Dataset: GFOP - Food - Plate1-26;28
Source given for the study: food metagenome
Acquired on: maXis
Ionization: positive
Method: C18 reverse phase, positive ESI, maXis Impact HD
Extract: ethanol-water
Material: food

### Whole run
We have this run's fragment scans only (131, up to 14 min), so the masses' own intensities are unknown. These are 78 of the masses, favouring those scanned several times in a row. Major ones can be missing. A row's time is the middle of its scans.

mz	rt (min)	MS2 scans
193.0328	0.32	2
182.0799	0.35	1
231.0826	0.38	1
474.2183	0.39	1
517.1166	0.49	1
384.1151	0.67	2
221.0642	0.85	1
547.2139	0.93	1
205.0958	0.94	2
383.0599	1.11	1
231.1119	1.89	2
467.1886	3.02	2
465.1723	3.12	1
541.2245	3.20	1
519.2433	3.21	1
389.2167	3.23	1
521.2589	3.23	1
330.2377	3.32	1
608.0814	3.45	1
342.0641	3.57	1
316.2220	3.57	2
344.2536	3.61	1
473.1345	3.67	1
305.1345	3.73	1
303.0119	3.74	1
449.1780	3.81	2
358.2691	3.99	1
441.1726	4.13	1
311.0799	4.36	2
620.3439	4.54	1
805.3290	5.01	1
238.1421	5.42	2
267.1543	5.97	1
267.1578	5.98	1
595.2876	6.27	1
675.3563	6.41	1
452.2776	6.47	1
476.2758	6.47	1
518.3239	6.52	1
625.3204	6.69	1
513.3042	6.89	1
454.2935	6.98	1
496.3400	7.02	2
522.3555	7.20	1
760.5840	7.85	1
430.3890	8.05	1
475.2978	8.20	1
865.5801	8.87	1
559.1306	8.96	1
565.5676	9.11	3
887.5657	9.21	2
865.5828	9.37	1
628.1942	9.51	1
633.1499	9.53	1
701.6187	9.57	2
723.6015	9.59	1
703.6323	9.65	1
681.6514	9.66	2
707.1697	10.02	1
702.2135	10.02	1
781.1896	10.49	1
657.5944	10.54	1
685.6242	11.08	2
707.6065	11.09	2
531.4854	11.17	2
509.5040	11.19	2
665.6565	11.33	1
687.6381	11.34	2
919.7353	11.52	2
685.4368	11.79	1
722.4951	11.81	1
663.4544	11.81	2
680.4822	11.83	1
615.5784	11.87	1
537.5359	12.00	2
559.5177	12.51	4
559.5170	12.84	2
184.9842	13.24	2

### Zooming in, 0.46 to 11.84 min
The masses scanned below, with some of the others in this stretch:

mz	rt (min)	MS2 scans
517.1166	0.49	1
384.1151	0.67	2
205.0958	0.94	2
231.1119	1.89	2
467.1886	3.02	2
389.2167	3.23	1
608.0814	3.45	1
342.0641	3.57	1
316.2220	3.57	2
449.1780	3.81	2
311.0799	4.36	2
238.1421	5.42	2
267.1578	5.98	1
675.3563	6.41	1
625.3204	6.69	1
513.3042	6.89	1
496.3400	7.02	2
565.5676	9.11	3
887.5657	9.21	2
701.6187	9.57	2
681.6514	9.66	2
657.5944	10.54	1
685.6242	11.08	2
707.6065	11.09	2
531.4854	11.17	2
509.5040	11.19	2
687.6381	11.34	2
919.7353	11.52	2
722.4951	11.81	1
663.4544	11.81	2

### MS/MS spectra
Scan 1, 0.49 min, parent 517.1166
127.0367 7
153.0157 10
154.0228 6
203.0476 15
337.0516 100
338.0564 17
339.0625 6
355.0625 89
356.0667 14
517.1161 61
Likely formula C19H26O15 ([M+Na]+, ion C19H26NaO15+).
Peaks:
- m/z 517.1161 C19H26NaO15+ precursor
- m/z 337.0516 C13H14NaO9+
Candidates for C19H26O15 [M+Na]+, with the chance of each:
- 0.14 2-O-Galloylsucrose, O=C(OC1C(OC2(CO)OC(CO)C(O)C2O)OC(CO)C(O)C1O)c1cc(O)c(O)c(O)c1
- 0.11 1a(2)-O-Galloylsucrose, O=C(OCC1(OC2OC(CO)C(O)C(O)C2O)OC(CO)C(O)C1O)c1cc(O)c(O)c(O)c1
- 0.05 6a(2)-O-Galloylsucrose, O=C(OCC1OC(CO)(OC2OC(CO)C(O)C(O)C2O)C(O)C1O)c1cc(O)c(O)c(O)c1
- 0.05 O=C(OC1C(CO)OC(CO)(OC2OC(CO)C(O)C(O)C2O)C1O)c1cc(O)c(O)c(O)c1
- 0.65 other

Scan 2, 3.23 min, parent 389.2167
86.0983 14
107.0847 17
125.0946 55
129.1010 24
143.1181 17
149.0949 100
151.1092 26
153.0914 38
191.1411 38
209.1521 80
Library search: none. No confident formula. Neutral losses: C6H12O6 to 209.1521.

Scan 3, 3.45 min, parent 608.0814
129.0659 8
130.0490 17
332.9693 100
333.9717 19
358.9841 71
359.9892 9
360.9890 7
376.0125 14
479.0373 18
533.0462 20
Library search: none. No confident formula. Neutral losses: C2H5NO2 to 533.0462, C5H7NO3 to 479.0373.

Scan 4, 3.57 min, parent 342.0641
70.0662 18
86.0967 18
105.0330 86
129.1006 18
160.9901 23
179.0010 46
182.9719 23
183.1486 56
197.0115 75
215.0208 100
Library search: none. No confident formula. By mass alone: 86.0967 C5H12N+, 70.0662 C4H8N+.

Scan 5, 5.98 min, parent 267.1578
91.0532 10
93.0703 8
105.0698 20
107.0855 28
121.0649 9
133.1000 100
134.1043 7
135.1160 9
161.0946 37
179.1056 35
Ion formula probably C15H23O4+.
Peaks:
- m/z 179.1056 C11H15O2+ loss of C4H8O2
- m/z 161.0946 C11H13O+
- m/z 135.1160 C10H15+
- m/z 133.1000 C10H13+
- m/z 121.0649 C8H9O+
- m/z 107.0855 C8H11+
- m/z 105.0698 C8H9+
- m/z 93.0703 C7H9+
- m/z 91.0532 C7H7+

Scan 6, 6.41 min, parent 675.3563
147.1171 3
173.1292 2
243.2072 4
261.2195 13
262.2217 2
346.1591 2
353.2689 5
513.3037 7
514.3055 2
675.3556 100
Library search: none. No confident formula. Neutral losses: C6H10O5 to 513.3037.

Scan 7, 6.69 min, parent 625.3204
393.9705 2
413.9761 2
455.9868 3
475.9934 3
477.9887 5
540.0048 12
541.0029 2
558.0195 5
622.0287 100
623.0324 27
Ion formula probably C36H46N2NaO6+. This ion alone may not settle the call. Some main peaks are unassigned, so the spectrum may be mixed.

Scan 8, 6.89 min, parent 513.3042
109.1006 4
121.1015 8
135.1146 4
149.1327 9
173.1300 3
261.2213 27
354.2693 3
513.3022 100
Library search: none. No confident formula. By mass alone: 149.1327 C11H17+, 121.1015 C9H13+.

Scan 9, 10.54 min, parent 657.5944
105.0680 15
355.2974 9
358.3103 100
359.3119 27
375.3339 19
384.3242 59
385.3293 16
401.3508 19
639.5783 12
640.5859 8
Ion formula probably C42H77N2O3+.
Peaks:
- m/z 639.5783 C42H75N2O2+ loss of H2O
- m/z 401.3508 C26H45N2O+
- m/z 384.3242 C26H42NO+
- m/z 375.3339 C24H43N2O+
- m/z 358.3103 C24H40NO+
- m/z 355.2974 C25H39O+
- m/z 105.0680 C8H9+

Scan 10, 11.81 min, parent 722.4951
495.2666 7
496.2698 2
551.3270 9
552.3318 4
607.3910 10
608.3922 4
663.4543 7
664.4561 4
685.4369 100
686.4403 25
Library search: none. Formula candidates: C37H73NO10P+, score 0.10.

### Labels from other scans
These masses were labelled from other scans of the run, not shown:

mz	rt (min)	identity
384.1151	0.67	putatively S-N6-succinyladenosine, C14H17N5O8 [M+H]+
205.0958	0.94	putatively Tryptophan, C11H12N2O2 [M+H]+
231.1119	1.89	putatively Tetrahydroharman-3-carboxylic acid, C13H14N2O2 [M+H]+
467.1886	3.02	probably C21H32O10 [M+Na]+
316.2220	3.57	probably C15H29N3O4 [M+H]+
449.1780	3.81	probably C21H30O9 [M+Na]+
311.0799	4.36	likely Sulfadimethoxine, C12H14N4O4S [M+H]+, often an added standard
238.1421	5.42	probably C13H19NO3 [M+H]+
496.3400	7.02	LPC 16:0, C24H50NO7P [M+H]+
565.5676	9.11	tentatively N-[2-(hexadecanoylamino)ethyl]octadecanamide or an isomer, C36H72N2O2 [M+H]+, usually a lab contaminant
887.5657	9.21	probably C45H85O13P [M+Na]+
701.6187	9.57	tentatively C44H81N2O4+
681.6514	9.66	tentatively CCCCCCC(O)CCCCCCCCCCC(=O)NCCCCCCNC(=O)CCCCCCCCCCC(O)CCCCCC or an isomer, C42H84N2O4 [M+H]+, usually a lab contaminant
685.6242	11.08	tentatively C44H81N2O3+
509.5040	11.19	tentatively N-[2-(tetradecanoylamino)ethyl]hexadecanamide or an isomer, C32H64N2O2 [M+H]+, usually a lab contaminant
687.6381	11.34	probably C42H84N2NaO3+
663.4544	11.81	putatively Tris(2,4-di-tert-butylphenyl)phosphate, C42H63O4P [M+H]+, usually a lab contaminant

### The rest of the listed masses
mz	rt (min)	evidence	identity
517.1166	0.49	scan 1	probably C19H26O15 [M+Na]+
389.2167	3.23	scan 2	unknown
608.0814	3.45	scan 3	unknown
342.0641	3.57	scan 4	unknown
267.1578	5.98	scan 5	tentatively C15H23O4+
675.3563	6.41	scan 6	unknown
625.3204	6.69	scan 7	tentatively C36H46N2NaO6+ (the spectrum may be mixed)
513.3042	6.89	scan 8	unknown
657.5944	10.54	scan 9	tentatively C42H77N2O3+
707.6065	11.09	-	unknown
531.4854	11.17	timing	probably [M+Na]+ of the molecule that gives 509.5040 (C32H64N2O2), usually a lab contaminant
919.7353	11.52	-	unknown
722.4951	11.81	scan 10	unknown

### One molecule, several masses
- At 11.19 min, 2 masses probably come from one molecule, tentatively N-[2-(tetradecanoylamino)ethyl]hexadecanamide or an isomer (C32H64N2O2), usually a lab contaminant: 509.5040 [M+H]+ and 531.4854 [M+Na]+.